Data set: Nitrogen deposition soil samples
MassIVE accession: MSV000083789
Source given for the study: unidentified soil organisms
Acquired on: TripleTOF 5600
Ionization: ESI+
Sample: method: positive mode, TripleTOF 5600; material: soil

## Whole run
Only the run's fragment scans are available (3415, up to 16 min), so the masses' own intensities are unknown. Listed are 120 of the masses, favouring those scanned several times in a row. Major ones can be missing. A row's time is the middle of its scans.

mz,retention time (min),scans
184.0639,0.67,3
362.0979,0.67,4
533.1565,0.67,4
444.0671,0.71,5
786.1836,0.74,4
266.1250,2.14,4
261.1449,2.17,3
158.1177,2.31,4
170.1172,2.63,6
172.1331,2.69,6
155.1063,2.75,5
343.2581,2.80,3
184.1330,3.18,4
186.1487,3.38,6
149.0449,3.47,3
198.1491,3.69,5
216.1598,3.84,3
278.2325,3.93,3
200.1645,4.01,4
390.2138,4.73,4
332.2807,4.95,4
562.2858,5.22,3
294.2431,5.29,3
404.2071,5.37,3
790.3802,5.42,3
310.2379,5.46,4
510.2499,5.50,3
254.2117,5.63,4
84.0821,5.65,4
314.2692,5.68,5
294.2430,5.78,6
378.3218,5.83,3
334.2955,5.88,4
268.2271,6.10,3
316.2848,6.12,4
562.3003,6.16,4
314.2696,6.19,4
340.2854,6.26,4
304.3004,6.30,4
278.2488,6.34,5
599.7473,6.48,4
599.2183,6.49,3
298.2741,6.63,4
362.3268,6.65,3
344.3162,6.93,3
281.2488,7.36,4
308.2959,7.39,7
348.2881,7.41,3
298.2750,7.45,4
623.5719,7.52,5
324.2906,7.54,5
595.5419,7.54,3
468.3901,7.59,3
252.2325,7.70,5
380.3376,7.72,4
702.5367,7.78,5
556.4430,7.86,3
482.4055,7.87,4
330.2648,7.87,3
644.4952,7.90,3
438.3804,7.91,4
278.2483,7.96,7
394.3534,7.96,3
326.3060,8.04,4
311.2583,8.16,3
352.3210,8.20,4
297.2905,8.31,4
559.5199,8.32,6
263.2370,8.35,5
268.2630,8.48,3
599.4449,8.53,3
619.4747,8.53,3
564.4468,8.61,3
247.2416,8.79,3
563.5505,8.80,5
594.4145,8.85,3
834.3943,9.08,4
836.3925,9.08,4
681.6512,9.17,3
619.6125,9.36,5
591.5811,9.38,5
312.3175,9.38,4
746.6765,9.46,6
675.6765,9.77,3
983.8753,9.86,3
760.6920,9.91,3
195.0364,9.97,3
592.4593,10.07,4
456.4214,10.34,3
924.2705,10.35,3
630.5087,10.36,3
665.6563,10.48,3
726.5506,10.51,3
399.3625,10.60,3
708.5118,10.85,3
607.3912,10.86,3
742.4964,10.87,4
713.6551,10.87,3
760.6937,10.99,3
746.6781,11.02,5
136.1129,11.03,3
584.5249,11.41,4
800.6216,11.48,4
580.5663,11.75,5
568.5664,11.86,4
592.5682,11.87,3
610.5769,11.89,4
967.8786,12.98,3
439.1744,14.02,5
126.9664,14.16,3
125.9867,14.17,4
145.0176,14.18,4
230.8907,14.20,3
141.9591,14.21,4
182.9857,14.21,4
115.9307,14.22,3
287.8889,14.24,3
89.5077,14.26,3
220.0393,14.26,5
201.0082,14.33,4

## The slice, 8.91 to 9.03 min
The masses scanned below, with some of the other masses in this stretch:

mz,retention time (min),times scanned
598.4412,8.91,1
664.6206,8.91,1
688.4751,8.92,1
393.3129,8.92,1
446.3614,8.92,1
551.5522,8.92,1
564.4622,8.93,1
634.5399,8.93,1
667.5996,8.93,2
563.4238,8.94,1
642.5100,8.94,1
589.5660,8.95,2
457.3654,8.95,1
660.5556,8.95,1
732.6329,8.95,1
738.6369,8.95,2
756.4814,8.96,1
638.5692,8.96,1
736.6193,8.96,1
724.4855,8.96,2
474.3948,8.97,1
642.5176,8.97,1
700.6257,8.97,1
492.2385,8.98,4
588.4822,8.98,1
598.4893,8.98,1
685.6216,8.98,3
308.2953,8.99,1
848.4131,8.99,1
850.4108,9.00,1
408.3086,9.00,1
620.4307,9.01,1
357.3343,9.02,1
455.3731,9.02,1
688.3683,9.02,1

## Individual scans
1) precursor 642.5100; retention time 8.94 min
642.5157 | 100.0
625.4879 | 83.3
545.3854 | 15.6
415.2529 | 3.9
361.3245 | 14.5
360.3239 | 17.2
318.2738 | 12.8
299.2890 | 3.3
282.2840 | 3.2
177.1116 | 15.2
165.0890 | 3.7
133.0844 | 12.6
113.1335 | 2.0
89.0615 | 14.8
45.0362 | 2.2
C33H72NO10+; most likely C33H68O10 as [M+NH4]+. No structure assigned. This scan alone may not settle the call. Confidence 0.73.
Candidates for C33H68O10 [M+NH4]+, with the chance of each:
CCCCCCCCCCCCCCCOCCOCCOCCOCCOCCOCCOCCOCCOCCO, p=0.29
CCCCCCCCCCCCCOCC(CC)OCCOCCOCCOCCOCCOCCOCCOCCO, p=0.06
other, p=0.65
Peak assignments:
642.5157 precursor
625.4879 C33H69O10+ (loss of NH3)
415.2529 C18H39O10+
177.1116 C8H17O4+

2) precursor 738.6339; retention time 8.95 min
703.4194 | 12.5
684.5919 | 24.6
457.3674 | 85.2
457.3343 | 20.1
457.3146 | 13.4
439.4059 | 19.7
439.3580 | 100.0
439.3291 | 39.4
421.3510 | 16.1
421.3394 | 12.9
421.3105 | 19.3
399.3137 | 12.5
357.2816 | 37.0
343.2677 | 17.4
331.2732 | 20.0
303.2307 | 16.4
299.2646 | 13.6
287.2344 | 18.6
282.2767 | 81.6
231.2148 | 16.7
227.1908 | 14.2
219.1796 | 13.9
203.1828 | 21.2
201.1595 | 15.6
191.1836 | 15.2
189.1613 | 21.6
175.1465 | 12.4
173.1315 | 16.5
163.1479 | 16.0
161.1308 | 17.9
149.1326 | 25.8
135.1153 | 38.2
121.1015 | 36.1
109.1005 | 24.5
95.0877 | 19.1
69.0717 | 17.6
Fragments with one fitting formula: 121.1015 C9H13+.

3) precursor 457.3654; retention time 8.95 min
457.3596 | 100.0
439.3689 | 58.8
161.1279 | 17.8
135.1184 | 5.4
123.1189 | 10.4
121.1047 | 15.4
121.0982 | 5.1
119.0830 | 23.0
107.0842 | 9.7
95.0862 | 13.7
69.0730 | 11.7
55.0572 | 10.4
Fragments with one fitting formula: 135.1184 C10H15+, 95.0862 C7H11+.

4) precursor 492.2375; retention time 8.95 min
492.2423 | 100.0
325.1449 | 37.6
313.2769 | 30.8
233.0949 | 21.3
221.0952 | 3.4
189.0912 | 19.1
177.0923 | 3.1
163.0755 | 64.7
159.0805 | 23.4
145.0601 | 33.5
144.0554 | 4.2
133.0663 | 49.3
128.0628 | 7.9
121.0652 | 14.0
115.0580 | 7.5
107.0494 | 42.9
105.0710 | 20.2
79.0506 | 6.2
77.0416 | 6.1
C29H34NO6+; most likely C29H30O6 as [M+NH4]+. No structure assigned. Confidence 0.94.
Candidates for C29H30O6 [M+NH4]+, with the chance of each:
c1ccc(OCC2CO2)c(Cc2cccc(Cc3ccccc3OCC3CO3)c2OCC2CO2)c1, p=0.09
CC(c1ccc(OCC2CO2)cc1)(c1ccc(OCC2CO2)cc1)c1ccc(OCC2CO2)cc1, p=0.06
c1cc(OCC2CO2)ccc1Cc1ccc(Cc2ccc(OCC3CO3)cc2)c(OCC2CO2)c1, p=0.04
other, p=0.81
Peak assignments:
492.2423 precursor
325.1449 C20H21O4+
233.0949 C17H13O+
221.0952 C16H13O+
189.0912 C12H13O2+
177.0923 C11H13O2+
163.0755 C10H11O2+
159.0805 C11H11O+
133.0663 C9H9O+
121.0652 C8H9O+
107.0494 C7H7O+
105.0710 C8H9+

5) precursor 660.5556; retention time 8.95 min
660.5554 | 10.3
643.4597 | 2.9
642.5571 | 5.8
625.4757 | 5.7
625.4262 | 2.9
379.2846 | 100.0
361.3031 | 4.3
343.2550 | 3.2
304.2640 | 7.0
Composition C39H75NNaO5+; not identified further. This ion alone may not settle the call. Confidence 0.97.

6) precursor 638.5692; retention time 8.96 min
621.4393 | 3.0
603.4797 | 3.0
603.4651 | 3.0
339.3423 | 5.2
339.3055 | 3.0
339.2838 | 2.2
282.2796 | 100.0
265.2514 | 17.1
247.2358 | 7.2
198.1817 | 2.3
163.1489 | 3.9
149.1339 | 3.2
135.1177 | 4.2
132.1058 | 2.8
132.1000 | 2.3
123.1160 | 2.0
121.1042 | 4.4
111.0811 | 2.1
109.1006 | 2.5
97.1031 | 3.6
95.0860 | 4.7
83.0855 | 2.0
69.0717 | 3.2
Composition C39H76NO5+; not identified further. Confidence 0.99.
Peak assignments:
282.2796 C18H36NO+
265.2514 C18H33O+
135.1177 C10H15+
95.0860 C7H11+

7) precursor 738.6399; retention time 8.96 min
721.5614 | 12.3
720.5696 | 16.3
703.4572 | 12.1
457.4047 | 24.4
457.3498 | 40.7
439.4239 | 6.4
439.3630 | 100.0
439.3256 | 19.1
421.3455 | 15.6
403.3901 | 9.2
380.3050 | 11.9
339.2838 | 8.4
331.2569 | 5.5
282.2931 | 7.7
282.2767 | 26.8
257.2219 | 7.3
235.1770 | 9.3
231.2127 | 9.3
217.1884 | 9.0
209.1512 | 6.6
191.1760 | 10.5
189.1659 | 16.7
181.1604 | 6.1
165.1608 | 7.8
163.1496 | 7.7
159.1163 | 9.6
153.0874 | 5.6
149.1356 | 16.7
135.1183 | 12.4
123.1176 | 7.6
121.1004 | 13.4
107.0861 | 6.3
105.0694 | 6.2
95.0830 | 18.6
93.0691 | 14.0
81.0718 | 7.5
Ion formula probably C48H84NO4+. Confidence 0.67.
Peak assignments:
457.4047 C31H53O2+
439.3256 C29H43O3+
421.3455 C30H45O+
231.2127 C17H27+
189.1659 C14H21+
181.1604 C12H21O+
163.1496 C12H19+
159.1163 C12H15+
135.1183 C10H15+
123.1176 C9H15+
121.1004 C9H13+
107.0861 C8H11+
105.0694 C8H9+
93.0691 C7H9+

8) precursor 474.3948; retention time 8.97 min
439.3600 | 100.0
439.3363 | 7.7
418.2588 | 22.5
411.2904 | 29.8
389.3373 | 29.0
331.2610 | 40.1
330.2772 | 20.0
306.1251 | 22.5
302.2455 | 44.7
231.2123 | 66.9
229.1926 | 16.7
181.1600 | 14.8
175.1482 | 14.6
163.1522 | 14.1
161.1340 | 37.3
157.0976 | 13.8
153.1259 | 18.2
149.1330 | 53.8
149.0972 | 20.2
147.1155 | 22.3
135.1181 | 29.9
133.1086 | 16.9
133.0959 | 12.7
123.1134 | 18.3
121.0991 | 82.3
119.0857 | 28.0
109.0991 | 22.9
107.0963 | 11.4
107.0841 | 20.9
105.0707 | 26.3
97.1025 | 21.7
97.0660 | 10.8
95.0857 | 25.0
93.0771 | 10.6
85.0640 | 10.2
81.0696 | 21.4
Ion formula probably C30H52NO3+. Confidence 0.87. Likely class: Prenol lipids.
Peak assignments:
439.3600 C30H47O2+ (loss of H2O + NH3)
331.2610 C22H35O2+
330.2772 C22H36NO+
231.2123 C17H27+
181.1600 C12H21O+
175.1482 C13H19+
161.1340 C12H17+
149.1330 C11H17+
149.0972 C10H13O+
135.1181 C10H15+
119.0857 C9H11+
105.0707 C8H9+
97.1025 C7H13+
97.0660 C6H9O+
95.0857 C7H11+
85.0640 C5H9O+
81.0696 C6H9+

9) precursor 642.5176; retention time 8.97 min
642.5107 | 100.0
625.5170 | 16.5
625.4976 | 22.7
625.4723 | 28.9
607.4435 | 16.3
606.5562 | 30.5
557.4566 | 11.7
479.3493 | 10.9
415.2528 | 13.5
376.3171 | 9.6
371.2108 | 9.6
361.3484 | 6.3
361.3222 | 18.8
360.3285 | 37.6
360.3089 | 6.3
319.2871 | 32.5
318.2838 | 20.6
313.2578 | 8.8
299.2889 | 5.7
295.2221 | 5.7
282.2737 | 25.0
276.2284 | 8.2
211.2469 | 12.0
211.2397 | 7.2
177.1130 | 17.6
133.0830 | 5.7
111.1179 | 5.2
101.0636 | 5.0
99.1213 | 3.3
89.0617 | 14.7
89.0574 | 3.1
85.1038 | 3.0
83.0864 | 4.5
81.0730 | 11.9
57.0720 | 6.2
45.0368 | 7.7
Ion formula probably C33H72NO10+. This scan alone may not settle the call.

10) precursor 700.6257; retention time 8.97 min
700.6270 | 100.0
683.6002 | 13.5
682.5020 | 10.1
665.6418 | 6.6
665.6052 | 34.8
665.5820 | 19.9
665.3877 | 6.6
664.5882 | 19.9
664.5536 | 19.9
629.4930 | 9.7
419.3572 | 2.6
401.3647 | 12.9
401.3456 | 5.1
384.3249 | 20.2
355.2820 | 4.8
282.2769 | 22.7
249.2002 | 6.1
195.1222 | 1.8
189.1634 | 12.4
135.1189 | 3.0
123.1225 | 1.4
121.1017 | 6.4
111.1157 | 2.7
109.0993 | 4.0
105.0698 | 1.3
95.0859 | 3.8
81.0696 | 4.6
Mass differences fit NH3 to 683.6002. Fragments with one fitting formula: 121.1017 C9H13+, 111.1157 C8H15+, 95.0859 C7H11+.

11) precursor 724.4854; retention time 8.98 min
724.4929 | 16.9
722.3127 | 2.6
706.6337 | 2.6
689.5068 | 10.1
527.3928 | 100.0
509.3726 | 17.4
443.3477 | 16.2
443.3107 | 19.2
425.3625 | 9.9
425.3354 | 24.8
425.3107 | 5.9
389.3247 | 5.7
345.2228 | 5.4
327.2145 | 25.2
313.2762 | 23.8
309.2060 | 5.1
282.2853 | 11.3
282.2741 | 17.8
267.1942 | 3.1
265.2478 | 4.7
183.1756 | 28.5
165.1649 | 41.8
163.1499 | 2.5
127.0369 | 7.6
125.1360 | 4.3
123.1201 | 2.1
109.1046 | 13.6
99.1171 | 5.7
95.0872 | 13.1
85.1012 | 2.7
C36H70NO13+; most likely C36H66O13 as [M+NH4]+. No structure assigned. Confidence 0.80.
Candidates for C36H66O13 [M+NH4]+, with the chance of each:
CCCCCCCCCCCC(=O)OCC1OC(COC(=O)CCCCCCCCCCC)(OC2OC(CO)C(O)C(O)C2O)C(O)C1O, p=0.10
CCCCCCCCCCCC(=O)OCC1(OC2OC(CO)C(O)C(O)C2O)OC(CO)C(O)C1OC(=O)CCCCCCCCCCC, p=0.09
CCCCCCCCCCCC(=O)OCC1OC(OC2(CO)OC(CO)C(O)C2OC(=O)CCCCCCCCCCC)C(O)C(O)C1O, p=0.07
CCCCCCCCCCCC(=O)OC(C(=O)CCCCCCCCCCC)C1(OC2OC(CO)C(O)C(O)C2O)OC(CO)C(O)C1O, p=0.05
other, p=0.69
Peak assignments:
724.4929 precursor
527.3928 C30H55O7+
509.3726 C26H53O9+
425.3625 C26H49O4+
425.3107 C21H45O8+
345.2228 C25H29O+
313.2762 C19H37O3+
309.2060 C18H29O4+
183.1756 C12H23O+
165.1649 C12H21+
99.1171 C7H15+
95.0872 C7H11+

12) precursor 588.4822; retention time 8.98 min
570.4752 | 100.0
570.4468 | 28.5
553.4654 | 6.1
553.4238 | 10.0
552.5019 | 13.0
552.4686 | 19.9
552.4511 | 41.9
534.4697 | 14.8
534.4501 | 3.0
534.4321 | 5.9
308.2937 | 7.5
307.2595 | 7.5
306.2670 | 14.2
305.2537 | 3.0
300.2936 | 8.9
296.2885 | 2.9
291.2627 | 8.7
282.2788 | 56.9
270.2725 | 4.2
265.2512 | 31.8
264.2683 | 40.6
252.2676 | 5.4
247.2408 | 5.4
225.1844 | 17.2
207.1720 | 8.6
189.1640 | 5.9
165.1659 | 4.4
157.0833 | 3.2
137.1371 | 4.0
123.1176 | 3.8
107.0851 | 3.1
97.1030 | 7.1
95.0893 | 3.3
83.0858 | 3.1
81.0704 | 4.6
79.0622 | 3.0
C33H66NO7+; most likely C33H65NO7 as [M+H]+. No structure assigned. Confidence 0.92.
Peak assignments:
570.4752 C33H64NO6+ (loss of H2O)
552.4686 C33H62NO5+ (loss of 2 H2O)
534.4697 C30H64NO6+ (loss of C3H2O)
308.2937 C20H38NO+
306.2670 C16H36NO4+
282.2788 C18H36NO+
265.2512 C18H33O+
264.2683 C18H34N+
252.2676 C17H34N+
247.2408 C18H31+
225.1844 C14H25O2+
189.1640 C14H21+
81.0704 C6H9+

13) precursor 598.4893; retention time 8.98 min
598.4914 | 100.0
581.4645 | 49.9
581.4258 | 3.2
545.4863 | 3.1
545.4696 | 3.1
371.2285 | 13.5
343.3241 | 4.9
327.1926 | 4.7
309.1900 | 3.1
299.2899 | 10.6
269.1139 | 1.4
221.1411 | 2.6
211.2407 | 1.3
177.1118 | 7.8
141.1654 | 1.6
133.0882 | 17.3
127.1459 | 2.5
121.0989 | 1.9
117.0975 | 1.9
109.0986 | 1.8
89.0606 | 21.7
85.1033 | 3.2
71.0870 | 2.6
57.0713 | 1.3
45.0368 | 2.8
Composition C31H68NO9+; not identified further. Confidence 0.99.
Peak assignments:
598.4914 precursor
581.4645 C31H65O9+ (loss of NH3)
371.2285 C16H35O9+
309.1900 C14H29O7+
71.0870 C5H11+

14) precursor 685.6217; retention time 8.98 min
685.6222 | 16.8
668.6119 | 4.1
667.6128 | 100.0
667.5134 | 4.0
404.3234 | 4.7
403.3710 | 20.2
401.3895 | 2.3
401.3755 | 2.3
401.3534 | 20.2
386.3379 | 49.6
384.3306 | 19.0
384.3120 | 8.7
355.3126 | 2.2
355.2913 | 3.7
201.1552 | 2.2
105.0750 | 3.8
C44H81N2O3+; most likely C44H80N2O3 as [M+H]+. No structure assigned. Confidence 0.86. Likely class: Fatty Acyls.
Candidates for C44H80N2O3 [M+H]+, with the chance of each:
CCCCCCCCCCCCCCCCCC(=O)NCc1cccc(CNC(=O)CCCCCCCCCCC(O)CCCCCC)c1, p=0.16
CCCCCCCCCCCCCCCCCC(=O)NCc1cccc(CNC(=O)CCCCCCCCCCCCCCCCCO)c1 (in silico), p=0.03
other, p=0.81
Peak assignments:
685.6222 precursor
667.6128 C44H79N2O2+ (loss of H2O)
403.3710 C26H47N2O+
401.3534 C26H45N2O+
384.3306 C26H42NO+

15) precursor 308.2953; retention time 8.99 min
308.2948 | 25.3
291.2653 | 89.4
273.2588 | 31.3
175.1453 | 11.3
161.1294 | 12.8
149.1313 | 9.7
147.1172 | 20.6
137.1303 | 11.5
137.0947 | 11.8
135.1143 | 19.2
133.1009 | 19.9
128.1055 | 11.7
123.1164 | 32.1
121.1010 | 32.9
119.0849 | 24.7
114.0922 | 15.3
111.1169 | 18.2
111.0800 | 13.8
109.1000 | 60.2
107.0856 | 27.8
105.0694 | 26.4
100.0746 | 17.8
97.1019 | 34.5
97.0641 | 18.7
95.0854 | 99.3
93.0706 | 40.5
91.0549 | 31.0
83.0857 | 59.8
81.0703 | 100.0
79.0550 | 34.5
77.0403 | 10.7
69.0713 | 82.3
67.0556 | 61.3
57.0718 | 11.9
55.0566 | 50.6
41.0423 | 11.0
C20H38NO+; most likely C20H37NO as [M+H]+. No structure assigned. Confidence 0.86.
Peak assignments:
308.2948 precursor
273.2588 C20H33+ (loss of H2O + NH3)
147.1172 C11H15+
133.1009 C10H13+
123.1164 C9H15+
121.1010 C9H13+
119.0849 C9H11+
114.0922 C6H12NO+
111.1169 C8H15+
111.0800 C7H11O+
109.1000 C8H13+
107.0856 C8H11+
105.0694 C8H9+
100.0746 C5H10NO+
97.1019 C7H13+
97.0641 C6H9O+
95.0854 C7H11+
93.0706 C7H9+
91.0549 C7H7+
83.0857 C6H11+
81.0703 C6H9+
79.0550 C6H7+
69.0713 C5H9+
67.0556 C5H7+

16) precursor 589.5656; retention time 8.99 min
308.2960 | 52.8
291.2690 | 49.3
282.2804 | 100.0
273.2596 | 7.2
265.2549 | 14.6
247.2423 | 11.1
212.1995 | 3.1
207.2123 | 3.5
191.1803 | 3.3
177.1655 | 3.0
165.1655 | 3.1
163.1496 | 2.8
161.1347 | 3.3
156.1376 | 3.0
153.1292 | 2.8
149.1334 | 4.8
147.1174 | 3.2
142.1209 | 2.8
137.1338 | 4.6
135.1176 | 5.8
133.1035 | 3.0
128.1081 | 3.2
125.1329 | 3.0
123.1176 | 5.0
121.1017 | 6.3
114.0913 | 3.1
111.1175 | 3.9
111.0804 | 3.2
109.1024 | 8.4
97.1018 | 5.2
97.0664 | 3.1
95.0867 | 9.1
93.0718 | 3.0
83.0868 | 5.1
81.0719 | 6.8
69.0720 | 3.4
Ion formula probably C38H73N2O2+. Confidence 0.71.
Peak assignments:
308.2960 C20H38NO+
291.2690 C20H35O+
282.2804 C18H36NO+
273.2596 C20H33+
265.2549 C18H33O+
247.2423 C18H31+
149.1334 C11H17+
137.1338 C10H17+
135.1176 C10H15+
123.1176 C9H15+
121.1017 C9H13+
109.1024 C8H13+
97.1018 C7H13+
95.0867 C7H11+
83.0868 C6H11+

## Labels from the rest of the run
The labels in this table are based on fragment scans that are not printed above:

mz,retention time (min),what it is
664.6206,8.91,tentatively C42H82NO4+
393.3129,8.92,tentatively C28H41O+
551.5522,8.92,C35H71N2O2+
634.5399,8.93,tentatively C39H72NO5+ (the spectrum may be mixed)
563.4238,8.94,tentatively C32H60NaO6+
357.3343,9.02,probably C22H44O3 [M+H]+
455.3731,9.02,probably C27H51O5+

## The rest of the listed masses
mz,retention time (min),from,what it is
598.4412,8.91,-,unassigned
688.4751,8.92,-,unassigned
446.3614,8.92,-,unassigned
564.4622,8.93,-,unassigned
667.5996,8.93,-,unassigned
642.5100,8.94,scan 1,probably C33H68O10 [M+NH4]+
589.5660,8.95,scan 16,tentatively C38H73N2O2+
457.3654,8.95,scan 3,unassigned
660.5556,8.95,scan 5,probably C39H75NNaO5+
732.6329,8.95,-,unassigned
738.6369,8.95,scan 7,tentatively C48H84NO4+
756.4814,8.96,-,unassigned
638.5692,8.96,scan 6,C39H76NO5+
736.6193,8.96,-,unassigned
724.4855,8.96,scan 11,probably C36H66O13 [M+NH4]+
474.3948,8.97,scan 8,tentatively C30H52NO3+
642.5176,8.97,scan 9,tentatively C33H72NO10+
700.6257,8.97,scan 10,unassigned
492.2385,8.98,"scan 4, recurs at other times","probably C29H30O6 [M+NH4]+ (perhaps background, or a peak's tail)"
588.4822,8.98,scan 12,probably C33H65NO7 [M+H]+
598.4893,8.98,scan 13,C31H68NO9+
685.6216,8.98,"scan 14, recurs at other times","probably C44H80N2O3 [M+H]+ (perhaps background, or a peak's tail)"
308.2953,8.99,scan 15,probably C20H37NO [M+H]+
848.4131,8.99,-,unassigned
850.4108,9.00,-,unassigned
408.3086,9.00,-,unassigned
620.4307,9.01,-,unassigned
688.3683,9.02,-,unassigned